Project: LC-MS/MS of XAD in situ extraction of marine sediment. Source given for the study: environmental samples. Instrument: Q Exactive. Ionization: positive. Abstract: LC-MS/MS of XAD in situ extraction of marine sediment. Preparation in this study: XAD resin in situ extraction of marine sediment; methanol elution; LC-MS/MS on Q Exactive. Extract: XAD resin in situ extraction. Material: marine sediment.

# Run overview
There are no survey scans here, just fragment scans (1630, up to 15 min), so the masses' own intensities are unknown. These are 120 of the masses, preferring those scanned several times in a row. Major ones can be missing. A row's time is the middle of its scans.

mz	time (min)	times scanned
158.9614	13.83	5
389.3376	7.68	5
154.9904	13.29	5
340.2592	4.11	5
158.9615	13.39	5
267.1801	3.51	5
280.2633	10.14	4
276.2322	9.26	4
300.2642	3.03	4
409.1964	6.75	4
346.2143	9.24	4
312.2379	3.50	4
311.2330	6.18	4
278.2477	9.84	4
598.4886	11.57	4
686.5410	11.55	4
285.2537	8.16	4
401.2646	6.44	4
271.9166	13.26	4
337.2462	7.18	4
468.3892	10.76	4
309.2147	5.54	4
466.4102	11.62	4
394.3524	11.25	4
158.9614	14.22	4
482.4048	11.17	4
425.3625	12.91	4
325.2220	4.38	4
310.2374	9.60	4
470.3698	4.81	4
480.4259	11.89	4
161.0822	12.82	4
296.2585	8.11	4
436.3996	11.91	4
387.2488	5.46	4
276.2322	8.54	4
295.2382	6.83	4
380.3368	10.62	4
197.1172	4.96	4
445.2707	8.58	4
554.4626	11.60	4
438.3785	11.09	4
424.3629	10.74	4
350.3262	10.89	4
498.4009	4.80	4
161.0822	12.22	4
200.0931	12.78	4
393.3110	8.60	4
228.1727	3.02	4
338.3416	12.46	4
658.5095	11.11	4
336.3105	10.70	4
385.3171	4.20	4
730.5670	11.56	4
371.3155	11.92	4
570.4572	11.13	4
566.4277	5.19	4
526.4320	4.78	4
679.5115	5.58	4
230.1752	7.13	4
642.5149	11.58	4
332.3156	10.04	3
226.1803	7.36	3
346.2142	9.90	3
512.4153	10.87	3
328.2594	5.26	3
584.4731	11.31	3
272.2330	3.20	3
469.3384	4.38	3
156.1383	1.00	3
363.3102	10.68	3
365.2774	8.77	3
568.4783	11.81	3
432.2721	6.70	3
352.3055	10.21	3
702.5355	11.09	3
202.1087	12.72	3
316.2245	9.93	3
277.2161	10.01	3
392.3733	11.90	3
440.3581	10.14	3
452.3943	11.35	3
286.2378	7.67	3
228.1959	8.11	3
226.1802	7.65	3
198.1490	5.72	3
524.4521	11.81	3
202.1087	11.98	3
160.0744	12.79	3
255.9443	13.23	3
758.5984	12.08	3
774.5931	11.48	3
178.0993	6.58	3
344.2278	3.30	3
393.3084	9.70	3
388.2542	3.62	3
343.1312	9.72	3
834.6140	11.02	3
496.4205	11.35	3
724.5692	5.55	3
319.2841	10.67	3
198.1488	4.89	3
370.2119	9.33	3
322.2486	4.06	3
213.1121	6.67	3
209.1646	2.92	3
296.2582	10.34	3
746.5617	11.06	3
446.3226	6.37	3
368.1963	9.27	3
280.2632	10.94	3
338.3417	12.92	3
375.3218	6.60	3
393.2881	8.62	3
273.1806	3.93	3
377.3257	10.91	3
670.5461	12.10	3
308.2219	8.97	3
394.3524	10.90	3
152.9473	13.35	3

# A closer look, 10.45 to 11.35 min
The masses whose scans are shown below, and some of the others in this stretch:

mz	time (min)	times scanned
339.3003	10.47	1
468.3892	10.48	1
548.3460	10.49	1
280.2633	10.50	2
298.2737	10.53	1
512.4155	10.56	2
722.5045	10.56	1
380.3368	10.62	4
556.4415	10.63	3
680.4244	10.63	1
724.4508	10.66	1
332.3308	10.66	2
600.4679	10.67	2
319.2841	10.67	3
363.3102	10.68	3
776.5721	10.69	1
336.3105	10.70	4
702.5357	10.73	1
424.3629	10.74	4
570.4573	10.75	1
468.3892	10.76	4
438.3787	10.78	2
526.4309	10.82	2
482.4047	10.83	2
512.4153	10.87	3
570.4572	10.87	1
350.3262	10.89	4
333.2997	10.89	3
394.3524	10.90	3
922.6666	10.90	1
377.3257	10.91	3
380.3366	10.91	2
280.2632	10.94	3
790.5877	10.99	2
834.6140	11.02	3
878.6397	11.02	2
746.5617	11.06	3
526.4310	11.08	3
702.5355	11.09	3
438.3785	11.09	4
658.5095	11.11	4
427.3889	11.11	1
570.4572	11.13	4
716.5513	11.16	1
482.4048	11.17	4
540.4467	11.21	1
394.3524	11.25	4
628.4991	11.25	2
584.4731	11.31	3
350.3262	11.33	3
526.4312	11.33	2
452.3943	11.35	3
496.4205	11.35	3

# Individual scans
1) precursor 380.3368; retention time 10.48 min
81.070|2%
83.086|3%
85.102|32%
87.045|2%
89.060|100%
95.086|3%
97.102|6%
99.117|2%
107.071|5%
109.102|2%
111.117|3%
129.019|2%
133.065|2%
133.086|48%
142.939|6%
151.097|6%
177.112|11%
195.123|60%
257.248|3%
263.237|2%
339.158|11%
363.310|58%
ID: [M+NH4]+ of C20H42O5; probably 3,6,9,12-Tetraoxatetracosan-1-ol, CCCCCCCCCCCCOCCOCCOCCOCCO or a near isomer. Class: Organooxygen compounds.
Annotated peaks: 85.102 = C6H13+; 97.102 = C7H13+; 107.071 = C4H11O3+; 151.097 = C6H15O4+; 195.123 = C8H19O5+; 363.310 = C20H43O5+

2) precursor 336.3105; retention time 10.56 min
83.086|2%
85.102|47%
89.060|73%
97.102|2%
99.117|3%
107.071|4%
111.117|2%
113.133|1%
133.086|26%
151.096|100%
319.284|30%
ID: [M+NH4]+ of C18H38O4; probably Triethylene Glycol Monododecyl Ether, CCCCCCCCCCCCOCCOCCOCCO or a near isomer. Class: Organooxygen compounds.
Annotated peaks: 85.102 = C6H13+; 107.071 = C4H11O3+; 151.096 = C6H15O4+; 319.284 = C18H39O4+

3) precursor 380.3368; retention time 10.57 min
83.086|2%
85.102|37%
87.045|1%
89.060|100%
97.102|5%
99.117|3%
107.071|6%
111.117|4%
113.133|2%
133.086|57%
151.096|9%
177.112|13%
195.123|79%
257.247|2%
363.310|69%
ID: [M+NH4]+ of C20H42O5; probably 3,6,9,12-Tetraoxatetracosan-1-ol, CCCCCCCCCCCCOCCOCCOCCOCCO or a near isomer.
Annotated peaks: 85.102 = C6H13+; 97.102 = C7H13+; 107.071 = C4H11O3+; 111.117 = C8H15+; 151.096 = C6H15O4+; 195.123 = C8H19O5+; 363.310 = C20H43O5+

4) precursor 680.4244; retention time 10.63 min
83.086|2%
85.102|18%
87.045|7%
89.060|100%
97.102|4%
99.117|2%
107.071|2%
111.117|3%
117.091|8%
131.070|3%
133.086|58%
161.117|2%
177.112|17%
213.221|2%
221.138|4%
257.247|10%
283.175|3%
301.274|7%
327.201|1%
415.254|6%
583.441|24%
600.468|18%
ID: Tentatively CCCCCCCCCCCCOCCOCCOCCOCCOCCOCCOCCOCCOCCOS(=O)(=O)O or a related isomer (C30H62O13S, [M+NH4]+). Class: Organic sulfuric acids and derivatives.
Annotated peaks: 85.102 = C6H13+; 87.045 = C4H7O2+; 89.060 = C4H9O2+; 117.091 = C6H13O2+; 133.086 = C6H13O3+; 177.112 = C8H17O4+; 221.138 = C10H21O5+; 257.247 = C16H33O2+; 301.274 = C18H37O3+; 415.254 = C18H39O10+; 583.441 = C30H63O10+

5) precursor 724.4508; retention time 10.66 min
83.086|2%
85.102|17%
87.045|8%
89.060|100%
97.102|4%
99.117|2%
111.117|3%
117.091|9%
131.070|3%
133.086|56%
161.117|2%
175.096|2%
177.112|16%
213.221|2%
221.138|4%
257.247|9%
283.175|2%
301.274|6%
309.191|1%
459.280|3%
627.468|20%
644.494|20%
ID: Tentatively CCCCCCCCCCCCOCCOCCOCCOCCOCCOCCOCCOCCOCCOCCOS(=O)(=O)O or a related isomer (C32H66O14S, [M+NH4]+).
Annotated peaks: 85.102 = C6H13+; 87.045 = C4H7O2+; 89.060 = C4H9O2+; 117.091 = C6H13O2+; 133.086 = C6H13O3+; 177.112 = C8H17O4+; 257.247 = C16H33O2+; 301.274 = C18H37O3+; 627.468 = C32H67O11+

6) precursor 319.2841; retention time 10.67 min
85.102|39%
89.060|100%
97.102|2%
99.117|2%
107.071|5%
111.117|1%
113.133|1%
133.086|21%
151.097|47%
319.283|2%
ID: Appears at about the same time as scan 2, and the two masses fit one molecule, C18H38O4, as [M+NH4]+ there and [M+H]+ here. Neutral formula C18H38O4 ([M+H]+); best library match Triethylene Glycol Monododecyl Ether, SMILES CCCCCCCCCCCCOCCOCCOCCO. The spectrum does not place double bonds or branches.
Annotated peaks: 85.102 = C6H13+; 97.102 = C7H13+; 99.117 = C7H15+; 107.071 = C4H11O3+; 111.117 = C8H15+; 113.133 = C8H17+; 151.097 = C6H15O4+; 319.283 = precursor

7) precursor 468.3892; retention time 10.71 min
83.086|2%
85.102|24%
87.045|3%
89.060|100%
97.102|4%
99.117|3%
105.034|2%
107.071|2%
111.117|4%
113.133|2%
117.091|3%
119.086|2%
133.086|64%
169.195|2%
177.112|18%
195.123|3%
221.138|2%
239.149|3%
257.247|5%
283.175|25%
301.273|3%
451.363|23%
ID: Likely formula C24H50O7 ([M+NH4]+, ion C24H54NO7+). Class: Organooxygen compounds.
Ranked candidates for C24H50O7 [M+NH4]+: Hexaethylene glycol monododecyl ether, CCCCCCCCCCCCOCCOCCOCCOCCOCCOCCO 0.38; CCCCCCCCCCC(C)OCCOCCOCCOCCOCCOCCO (in silico) 0.05; not listed 0.57
Annotated peaks: 85.102 = C6H13+; 97.102 = C7H13+; 257.247 = C16H33O2+; 283.175 = C12H27O7+; 451.363 = C24H51O7+

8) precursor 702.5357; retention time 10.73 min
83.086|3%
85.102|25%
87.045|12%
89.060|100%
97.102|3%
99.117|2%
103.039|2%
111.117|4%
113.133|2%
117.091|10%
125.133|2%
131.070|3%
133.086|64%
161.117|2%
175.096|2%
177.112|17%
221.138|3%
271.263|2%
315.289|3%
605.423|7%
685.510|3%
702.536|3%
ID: Likely formula C35H72O12 ([M+NH4]+, ion C35H76NO12+). Class: Organooxygen compounds.
Ranked candidates for C35H72O12 [M+NH4]+: CCCCCCCCCCCCCOCCOCCOCCOCCOCCOCCOCCOCCOCCOCCOCCO 0.47; CC(C)CCCCCCCCCCOCCOCCOCCOCCOCCOCCOCCOCCOCCOCCOCCO 0.04; not listed 0.49
Annotated peaks: 85.102 = C6H13+; 87.045 = C4H7O2+; 89.060 = C4H9O2+; 117.091 = C6H13O2+; 133.086 = C6H13O3+; 177.112 = C8H17O4+; 702.536 = precursor

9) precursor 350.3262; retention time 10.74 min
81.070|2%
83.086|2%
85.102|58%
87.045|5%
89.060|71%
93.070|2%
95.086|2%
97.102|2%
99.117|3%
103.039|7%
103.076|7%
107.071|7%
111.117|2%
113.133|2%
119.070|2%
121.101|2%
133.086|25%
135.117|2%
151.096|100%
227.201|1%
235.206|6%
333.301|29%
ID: Tentatively 2-[2-(2-tridecoxyethoxy)ethoxy]ethanol, CCCCCCCCCCCCCOCCOCCOCCO or a related isomer (C19H40O4, [M+NH4]+). Class: Organooxygen compounds.
Annotated peaks: 85.102 = C6H13+; 87.045 = C4H7O2+; 103.039 = C4H7O3+; 103.076 = C5H11O2+; 107.071 = C4H11O3+; 151.096 = C6H15O4+; 333.301 = C19H41O4+

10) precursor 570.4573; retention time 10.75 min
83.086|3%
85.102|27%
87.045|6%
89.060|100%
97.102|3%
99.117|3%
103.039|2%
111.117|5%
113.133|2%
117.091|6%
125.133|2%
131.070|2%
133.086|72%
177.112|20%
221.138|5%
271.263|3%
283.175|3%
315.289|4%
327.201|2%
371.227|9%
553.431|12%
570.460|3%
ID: Likely formula C29H60O9 ([M+NH4]+, ion C29H64NO9+). Class: Organooxygen compounds.
Ranked candidates for C29H60O9 [M+NH4]+: CCCCCCCCCCCCCOCCOCCOCCOCCOCCOCCOCCOCCO 0.24; CCCCCCCCCCCCOCCOCCOCCOCCOCCOCCOCCOCCOC 0.04; CC(C)CCCCCCCCCCOCCOCCOCCOCCOCCOCCOCCOCCO 0.03; not listed 0.69
Annotated peaks: 85.102 = C6H13+; 87.045 = C4H7O2+; 89.060 = C4H9O2+; 111.117 = C8H15+; 117.091 = C6H13O2+; 133.086 = C6H13O3+; 177.112 = C8H17O4+; 221.138 = C10H21O5+; 371.227 = C16H35O9+; 553.431 = C29H61O9+; 570.460 = precursor

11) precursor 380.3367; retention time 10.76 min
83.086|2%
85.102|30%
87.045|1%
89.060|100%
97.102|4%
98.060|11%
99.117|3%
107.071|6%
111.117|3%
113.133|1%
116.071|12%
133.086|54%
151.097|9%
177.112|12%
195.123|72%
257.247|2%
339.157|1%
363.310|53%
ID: [M+NH4]+ of C20H42O5; probably 3,6,9,12-Tetraoxatetracosan-1-ol, CCCCCCCCCCCCOCCOCCOCCOCCO or a near isomer. Class: Organooxygen compounds.
Annotated peaks: 85.102 = C6H13+; 107.071 = C4H11O3+; 151.097 = C6H15O4+; 195.123 = C8H19O5+; 363.310 = C20H43O5+

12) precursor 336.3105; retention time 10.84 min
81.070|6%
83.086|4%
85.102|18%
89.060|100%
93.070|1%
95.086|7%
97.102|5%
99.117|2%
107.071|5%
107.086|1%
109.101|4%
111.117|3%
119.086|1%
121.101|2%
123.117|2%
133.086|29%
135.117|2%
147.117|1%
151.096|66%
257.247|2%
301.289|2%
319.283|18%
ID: [M+NH4]+ of C18H38O4; probably Triethylene Glycol Monododecyl Ether, CCCCCCCCCCCCOCCOCCOCCO or a near isomer. Class: Organooxygen compounds.
Annotated peaks: 81.070 = C6H9+; 83.086 = C6H11+; 85.102 = C6H13+; 95.086 = C7H11+; 97.102 = C7H13+; 107.071 = C4H11O3+; 109.101 = C8H13+; 151.096 = C6H15O4+

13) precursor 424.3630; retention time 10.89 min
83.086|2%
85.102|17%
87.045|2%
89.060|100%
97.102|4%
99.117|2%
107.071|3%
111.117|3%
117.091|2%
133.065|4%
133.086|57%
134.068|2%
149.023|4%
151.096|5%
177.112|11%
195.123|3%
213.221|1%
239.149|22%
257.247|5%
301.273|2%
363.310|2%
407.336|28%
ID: [M+NH4]+ of C22H46O6; probably Laureth-5, CCCCCCCCCCCCOCCOCCOCCOCCOCCO or a near isomer. Class: Organooxygen compounds.
Annotated peaks: 85.102 = C6H13+; 133.065 = C9H9O+; 151.096 = C6H15O4+; 239.149 = C10H23O6+; 407.336 = C22H47O6+

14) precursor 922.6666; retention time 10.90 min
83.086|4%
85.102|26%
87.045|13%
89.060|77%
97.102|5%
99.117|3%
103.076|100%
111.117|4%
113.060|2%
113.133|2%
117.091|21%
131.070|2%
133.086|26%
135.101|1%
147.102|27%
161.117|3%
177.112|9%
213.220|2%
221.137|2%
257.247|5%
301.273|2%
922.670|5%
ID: Likely formula C45H92O17 ([M+NH4]+, ion C45H96NO17+). Class: Organooxygen compounds.
Ranked candidates for C45H92O17 [M+NH4]+: CCCCCCCCCCOCC(C)OCC(C)OCC(C)OCCOCCOCCOCCOCCOCCOCCOCCOCCOCCOCCOCCOCCO (in silico) 0.17; not listed 0.83
Annotated peaks: 85.102 = C6H13+; 87.045 = C4H7O2+; 89.060 = C4H9O2+; 97.102 = C7H13+; 103.076 = C5H11O2+; 117.091 = C6H13O2+; 133.086 = C6H13O3+; 147.102 = C7H15O3+; 177.112 = C8H17O4+; 257.247 = C16H33O2+; 922.670 = precursor

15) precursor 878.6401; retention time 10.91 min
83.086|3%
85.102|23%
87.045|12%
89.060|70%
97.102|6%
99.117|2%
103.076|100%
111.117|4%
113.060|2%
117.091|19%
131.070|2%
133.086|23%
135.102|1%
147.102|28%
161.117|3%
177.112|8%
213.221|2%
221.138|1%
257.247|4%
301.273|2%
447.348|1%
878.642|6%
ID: Likely formula C43H88O16 ([M+NH4]+, ion C43H92NO16+).
Ranked candidates for C43H88O16 [M+NH4]+: CCCCCCCCCCCCOCCOCCOCCOCCOCCOCCOCCOCCOCCOCCOCCOCCOCCOCCOCCOC (in silico) 0.10; CCCCCCCCCCCCCOCCOCCOCCOCCOCCOCCOCCOCCOCCOCCOCCOCCOCCOCCOCCO 0.04; not listed 0.86
Annotated peaks: 85.102 = C6H13+; 87.045 = C4H7O2+; 89.060 = C4H9O2+; 97.102 = C7H13+; 103.076 = C5H11O2+; 117.091 = C6H13O2+; 133.086 = C6H13O3+; 147.102 = C7H15O3+; 177.112 = C8H17O4+; 878.642 = precursor

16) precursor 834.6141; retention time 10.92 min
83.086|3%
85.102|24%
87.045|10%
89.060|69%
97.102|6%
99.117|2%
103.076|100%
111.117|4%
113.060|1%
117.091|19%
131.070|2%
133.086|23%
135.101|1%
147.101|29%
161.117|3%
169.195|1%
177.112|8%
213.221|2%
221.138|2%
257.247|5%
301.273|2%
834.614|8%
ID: Likely formula C41H84O15 ([M+NH4]+, ion C41H88NO15+).
Ranked candidates for C41H84O15 [M+NH4]+: CCCCCCCCCCCCOCCOCCOCCOCCOCCOCCOCCOCCOCCOCCOCCOCCOCCOCCOC (in silico) 0.12; not listed 0.88
Annotated peaks: 85.102 = C6H13+; 87.045 = C4H7O2+; 89.060 = C4H9O2+; 97.102 = C7H13+; 103.076 = C5H11O2+; 117.091 = C6H13O2+; 133.086 = C6H13O3+; 147.101 = C7H15O3+; 177.112 = C8H17O4+; 257.247 = C16H33O2+; 834.614 = precursor

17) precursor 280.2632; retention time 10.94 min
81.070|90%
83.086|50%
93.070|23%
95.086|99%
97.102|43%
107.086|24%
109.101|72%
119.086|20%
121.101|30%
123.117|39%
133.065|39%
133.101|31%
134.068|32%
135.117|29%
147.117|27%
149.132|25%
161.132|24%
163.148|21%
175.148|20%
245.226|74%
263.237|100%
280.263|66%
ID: Probably FA 18:2 amide, C18H33NO, as [M+H]+.
Annotated peaks: 81.070 = C6H9+; 83.086 = C6H11+; 93.070 = C7H9+; 95.086 = C7H11+; 97.102 = C7H13+; 107.086 = C8H11+; 109.101 = C8H13+; 119.086 = C9H11+; 121.101 = C9H13+; 123.117 = C9H15+; 133.101 = C10H13+; 135.117 = C10H15+; 147.117 = C11H15+; 149.132 = C11H17+; 163.148 = C12H19+; 245.226 = C18H29+; 263.237 = C18H31O+; 280.263 = precursor

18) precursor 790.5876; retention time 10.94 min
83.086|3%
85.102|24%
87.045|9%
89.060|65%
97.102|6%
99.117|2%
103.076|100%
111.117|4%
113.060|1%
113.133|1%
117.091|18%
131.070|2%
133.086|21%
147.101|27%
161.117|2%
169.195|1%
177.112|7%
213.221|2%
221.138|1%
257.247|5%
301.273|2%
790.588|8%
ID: Tentatively CCCCCCCCCCCCCOCCOCCOCCOCCOCCOCCOCCOCCOCCOCCOCCOCCOCCO or a related isomer (C39H80O14, [M+NH4]+). Class: Organooxygen compounds.
Ranked candidates for C39H80O14 [M+NH4]+: CCCCCCCCCCCCCOCCOCCOCCOCCOCCOCCOCCOCCOCCOCCOCCOCCOCCO 0.10; not listed 0.90
Annotated peaks: 85.102 = C6H13+; 87.045 = C4H7O2+; 89.060 = C4H9O2+; 97.102 = C7H13+; 103.076 = C5H11O2+; 117.091 = C6H13O2+; 133.086 = C6H13O3+; 147.101 = C7H15O3+; 177.112 = C8H17O4+; 257.247 = C16H33O2+; 790.588 = precursor

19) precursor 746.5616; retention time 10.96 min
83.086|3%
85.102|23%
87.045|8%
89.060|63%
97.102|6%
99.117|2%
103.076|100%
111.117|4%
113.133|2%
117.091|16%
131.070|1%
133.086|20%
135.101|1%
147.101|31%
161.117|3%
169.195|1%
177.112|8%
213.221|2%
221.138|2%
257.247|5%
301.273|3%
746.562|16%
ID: Tentatively CCCCCCCCCCCCOCCOCCOCCOCCOCCOCCOCCOCCOCCOCCOCCOCCOC or a related isomer (C37H76O13, [M+NH4]+). Class: Organooxygen compounds.
Annotated peaks: 85.102 = C6H13+; 87.045 = C4H7O2+; 89.060 = C4H9O2+; 97.102 = C7H13+; 103.076 = C5H11O2+; 111.117 = C8H15+; 117.091 = C6H13O2+; 133.086 = C6H13O3+; 147.101 = C7H15O3+; 177.112 = C8H17O4+; 257.247 = C16H33O2+; 746.562 = precursor

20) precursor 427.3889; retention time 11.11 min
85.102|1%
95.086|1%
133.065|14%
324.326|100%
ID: Tentatively carboxymethyl-dimethyl-[3-(octadecanoylamino)propyl]azanium, CCCCCCCCCCCCCCCCCC(=O)NCCC[N+](C)(C)CC(=O)[O-] or a related isomer (C25H50N2O3, [M+H]+). Class: Carboxylic acids and derivatives.
Annotated peaks: 133.065 = C9H9O+; 324.326 = C21H42NO+

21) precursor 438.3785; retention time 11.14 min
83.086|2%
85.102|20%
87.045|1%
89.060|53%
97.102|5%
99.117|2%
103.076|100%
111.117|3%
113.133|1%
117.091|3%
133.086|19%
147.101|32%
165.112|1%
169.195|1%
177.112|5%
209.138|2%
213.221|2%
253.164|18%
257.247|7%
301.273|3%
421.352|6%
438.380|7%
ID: [M+NH4]+ of C23H48O6; probably CCCCCCCCCCCCOCCOCCOCCOCCOCCOC or a near isomer. Class: Organooxygen compounds.
Annotated peaks: 85.102 = C6H13+; 97.102 = C7H13+; 103.076 = C5H11O2+; 147.101 = C7H15O3+; 253.164 = C11H25O6+; 421.352 = C23H49O6+; 438.380 = precursor

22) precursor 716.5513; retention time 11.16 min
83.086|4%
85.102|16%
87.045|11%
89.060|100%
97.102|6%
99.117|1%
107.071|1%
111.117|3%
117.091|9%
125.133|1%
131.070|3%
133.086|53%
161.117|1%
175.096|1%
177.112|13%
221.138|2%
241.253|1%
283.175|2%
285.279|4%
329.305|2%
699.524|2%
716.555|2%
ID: Tentatively CCCCCCCCCCCCCCOCCOCCOCCOCCOCCOCCOCCOCCOCCOCCOCCO or a related isomer (C36H74O12, [M+NH4]+). Class: Organooxygen compounds.
Annotated peaks: 83.086 = C6H11+; 85.102 = C6H13+; 87.045 = C4H7O2+; 89.060 = C4H9O2+; 97.102 = C7H13+; 117.091 = C6H13O2+; 133.086 = C6H13O3+; 177.112 = C8H17O4+; 716.555 = precursor

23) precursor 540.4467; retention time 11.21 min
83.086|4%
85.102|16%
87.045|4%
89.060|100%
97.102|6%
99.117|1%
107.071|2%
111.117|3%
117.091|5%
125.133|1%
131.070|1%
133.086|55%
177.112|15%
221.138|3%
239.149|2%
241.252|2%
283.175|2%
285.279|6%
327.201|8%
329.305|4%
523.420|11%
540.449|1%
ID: Tentatively CCCCCCCCCCCCCCOCCOCCOCCOCCOCCOCCOCCO or a related isomer (C28H58O8, [M+NH4]+). Class: Organooxygen compounds.
Annotated peaks: 83.086 = C6H11+; 85.102 = C6H13+; 97.102 = C7H13+; 117.091 = C6H13O2+; 285.279 = C18H37O2+; 327.201 = C14H31O8+; 523.420 = C28H59O8+; 540.449 = precursor

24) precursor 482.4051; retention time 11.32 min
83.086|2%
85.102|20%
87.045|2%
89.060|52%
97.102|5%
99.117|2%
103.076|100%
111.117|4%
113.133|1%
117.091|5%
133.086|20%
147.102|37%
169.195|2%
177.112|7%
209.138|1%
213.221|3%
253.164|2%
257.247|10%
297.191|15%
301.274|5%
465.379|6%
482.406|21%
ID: Tentatively CCCCCCCCCCCCOCCOCCOCCOCCOCCOCCOC or a related isomer (C25H52O7, [M+NH4]+). Class: Organooxygen compounds.
Annotated peaks: 85.102 = C6H13+; 97.102 = C7H13+; 103.076 = C5H11O2+; 117.091 = C6H13O2+; 147.102 = C7H15O3+; 257.247 = C16H33O2+; 297.191 = C13H29O7+; 465.379 = C25H53O7+; 482.406 = precursor

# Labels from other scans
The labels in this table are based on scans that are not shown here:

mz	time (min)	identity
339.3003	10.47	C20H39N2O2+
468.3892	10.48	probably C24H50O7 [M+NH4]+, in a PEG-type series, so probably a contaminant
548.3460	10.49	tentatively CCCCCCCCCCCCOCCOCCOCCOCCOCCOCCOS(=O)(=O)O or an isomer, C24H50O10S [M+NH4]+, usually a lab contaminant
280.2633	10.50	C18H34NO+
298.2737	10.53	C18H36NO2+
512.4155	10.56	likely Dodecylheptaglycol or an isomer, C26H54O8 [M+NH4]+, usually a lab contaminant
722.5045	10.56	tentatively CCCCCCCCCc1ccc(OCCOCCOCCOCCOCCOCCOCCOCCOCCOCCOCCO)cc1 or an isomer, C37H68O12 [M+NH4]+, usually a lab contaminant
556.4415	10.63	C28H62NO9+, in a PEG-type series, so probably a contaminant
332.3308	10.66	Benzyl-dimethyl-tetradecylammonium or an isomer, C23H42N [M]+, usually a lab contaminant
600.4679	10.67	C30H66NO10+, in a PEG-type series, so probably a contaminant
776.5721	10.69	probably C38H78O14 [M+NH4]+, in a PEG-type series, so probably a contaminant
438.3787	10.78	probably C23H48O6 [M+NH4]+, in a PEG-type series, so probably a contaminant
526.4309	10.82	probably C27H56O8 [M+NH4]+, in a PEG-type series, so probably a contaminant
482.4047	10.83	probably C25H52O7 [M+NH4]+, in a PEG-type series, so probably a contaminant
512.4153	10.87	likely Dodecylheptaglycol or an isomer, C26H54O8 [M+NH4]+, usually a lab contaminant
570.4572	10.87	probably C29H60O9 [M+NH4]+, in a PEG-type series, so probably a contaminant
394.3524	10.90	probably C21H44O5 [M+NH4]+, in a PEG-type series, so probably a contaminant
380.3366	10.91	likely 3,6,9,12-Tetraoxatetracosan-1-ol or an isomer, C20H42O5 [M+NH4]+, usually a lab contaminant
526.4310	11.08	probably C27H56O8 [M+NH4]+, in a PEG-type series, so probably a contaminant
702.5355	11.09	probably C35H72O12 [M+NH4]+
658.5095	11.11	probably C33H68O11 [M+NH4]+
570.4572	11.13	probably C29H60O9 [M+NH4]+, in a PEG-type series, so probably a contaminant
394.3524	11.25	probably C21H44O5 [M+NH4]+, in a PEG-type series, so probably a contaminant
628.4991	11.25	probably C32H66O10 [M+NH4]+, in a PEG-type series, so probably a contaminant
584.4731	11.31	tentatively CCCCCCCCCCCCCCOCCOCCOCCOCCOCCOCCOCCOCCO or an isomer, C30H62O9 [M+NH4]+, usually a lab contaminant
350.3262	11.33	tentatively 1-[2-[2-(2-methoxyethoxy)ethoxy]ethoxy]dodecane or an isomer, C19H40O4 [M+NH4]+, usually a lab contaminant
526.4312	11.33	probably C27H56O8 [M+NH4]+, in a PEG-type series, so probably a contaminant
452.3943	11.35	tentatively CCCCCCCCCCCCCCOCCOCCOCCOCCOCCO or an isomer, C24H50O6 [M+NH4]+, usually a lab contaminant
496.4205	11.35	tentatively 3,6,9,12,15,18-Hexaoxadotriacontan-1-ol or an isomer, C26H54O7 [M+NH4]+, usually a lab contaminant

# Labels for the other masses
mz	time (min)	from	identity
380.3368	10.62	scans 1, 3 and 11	likely 3,6,9,12-Tetraoxatetracosan-1-ol or an isomer, C20H42O5 [M+NH4]+, usually a lab contaminant
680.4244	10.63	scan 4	tentatively CCCCCCCCCCCCOCCOCCOCCOCCOCCOCCOCCOCCOCCOS(=O)(=O)O or an isomer, C30H62O13S [M+NH4]+, usually a lab contaminant
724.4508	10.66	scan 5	tentatively CCCCCCCCCCCCOCCOCCOCCOCCOCCOCCOCCOCCOCCOCCOS(=O)(=O)O or an isomer, C32H66O14S [M+NH4]+, usually a lab contaminant
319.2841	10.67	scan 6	putatively Triethylene Glycol Monododecyl Ether or an isomer, C18H38O4 [M+H]+, usually a lab contaminant
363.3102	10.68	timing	probably [M+H]+ of the molecule that gives 380.3368 (likely 3,6,9,12-Tetraoxatetracosan-1-ol or an isomer), usually a lab contaminant
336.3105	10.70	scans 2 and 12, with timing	probably [M+NH4]+ of the molecule that gives 319.2841 (putatively Triethylene Glycol Monododecyl Ether or an isomer), usually a lab contaminant
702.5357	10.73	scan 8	probably C35H72O12 [M+NH4]+
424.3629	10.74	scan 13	likely Laureth-5 or an isomer, C22H46O6 [M+NH4]+, usually a lab contaminant
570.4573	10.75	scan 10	probably C29H60O9 [M+NH4]+, in a PEG-type series, so probably a contaminant
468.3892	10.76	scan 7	probably C24H50O7 [M+NH4]+, in a PEG-type series, so probably a contaminant
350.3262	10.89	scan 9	tentatively 2-[2-(2-tridecoxyethoxy)ethoxy]ethanol or an isomer, C19H40O4 [M+NH4]+, usually a lab contaminant
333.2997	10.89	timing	probably [M+H]+ of the molecule that gives 350.3262 (tentatively 2-[2-(2-tridecoxyethoxy)ethoxy]ethanol or an isomer), usually a lab contaminant
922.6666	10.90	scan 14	probably C45H92O17 [M+NH4]+
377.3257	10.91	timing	probably [M+H]+ of the molecule that gives 394.3524 (C21H44O5), in a PEG-type series, so probably a contaminant
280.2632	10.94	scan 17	likely FA 18:2 amide, C18H33NO [M+H]+
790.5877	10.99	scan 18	tentatively CCCCCCCCCCCCCOCCOCCOCCOCCOCCOCCOCCOCCOCCOCCOCCOCCOCCO or an isomer, C39H80O14 [M+NH4]+, usually a lab contaminant
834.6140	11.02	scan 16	probably C41H84O15 [M+NH4]+
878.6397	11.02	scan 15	probably C43H88O16 [M+NH4]+
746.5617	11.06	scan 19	tentatively CCCCCCCCCCCCOCCOCCOCCOCCOCCOCCOCCOCCOCCOCCOCCOCCOC or an isomer, C37H76O13 [M+NH4]+, usually a lab contaminant
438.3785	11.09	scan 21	likely CCCCCCCCCCCCOCCOCCOCCOCCOCCOC or an isomer, C23H48O6 [M+NH4]+, usually a lab contaminant
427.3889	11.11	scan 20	tentatively carboxymethyl-dimethyl-[3-(octadecanoylamino)propyl]azanium or an isomer, C25H50N2O3 [M+H]+, usually a lab contaminant
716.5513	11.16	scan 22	tentatively CCCCCCCCCCCCCCOCCOCCOCCOCCOCCOCCOCCOCCOCCOCCOCCO or an isomer, C36H74O12 [M+NH4]+, usually a lab contaminant
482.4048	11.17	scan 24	tentatively CCCCCCCCCCCCOCCOCCOCCOCCOCCOCCOC or an isomer, C25H52O7 [M+NH4]+, usually a lab contaminant
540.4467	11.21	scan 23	tentatively CCCCCCCCCCCCCCOCCOCCOCCOCCOCCOCCOCCO or an isomer, C28H58O8 [M+NH4]+, usually a lab contaminant

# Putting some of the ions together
- At 10.62 min, 2 masses probably come from one molecule, likely 3,6,9,12-Tetraoxatetracosan-1-ol or an isomer (C20H42O5), usually a lab contaminant: 380.3368 [M+NH4]+ and 363.3102 [M+H]+.
- At 10.67 min, 2 masses probably come from one molecule, putatively Triethylene Glycol Monododecyl Ether or an isomer (C18H38O4), usually a lab contaminant: 319.2841 [M+H]+ and 336.3105 [M+NH4]+.
- At 10.89 min, 2 masses probably come from one molecule, tentatively 2-[2-(2-tridecoxyethoxy)ethoxy]ethanol or an isomer (C19H40O4), usually a lab contaminant: 350.3262 [M+NH4]+ and 333.2997 [M+H]+.
- At 10.90 min, 2 masses probably come from one molecule, C21H44O5, in a PEG-type series, so probably a contaminant: 394.3524 [M+NH4]+ and 377.3257 [M+H]+.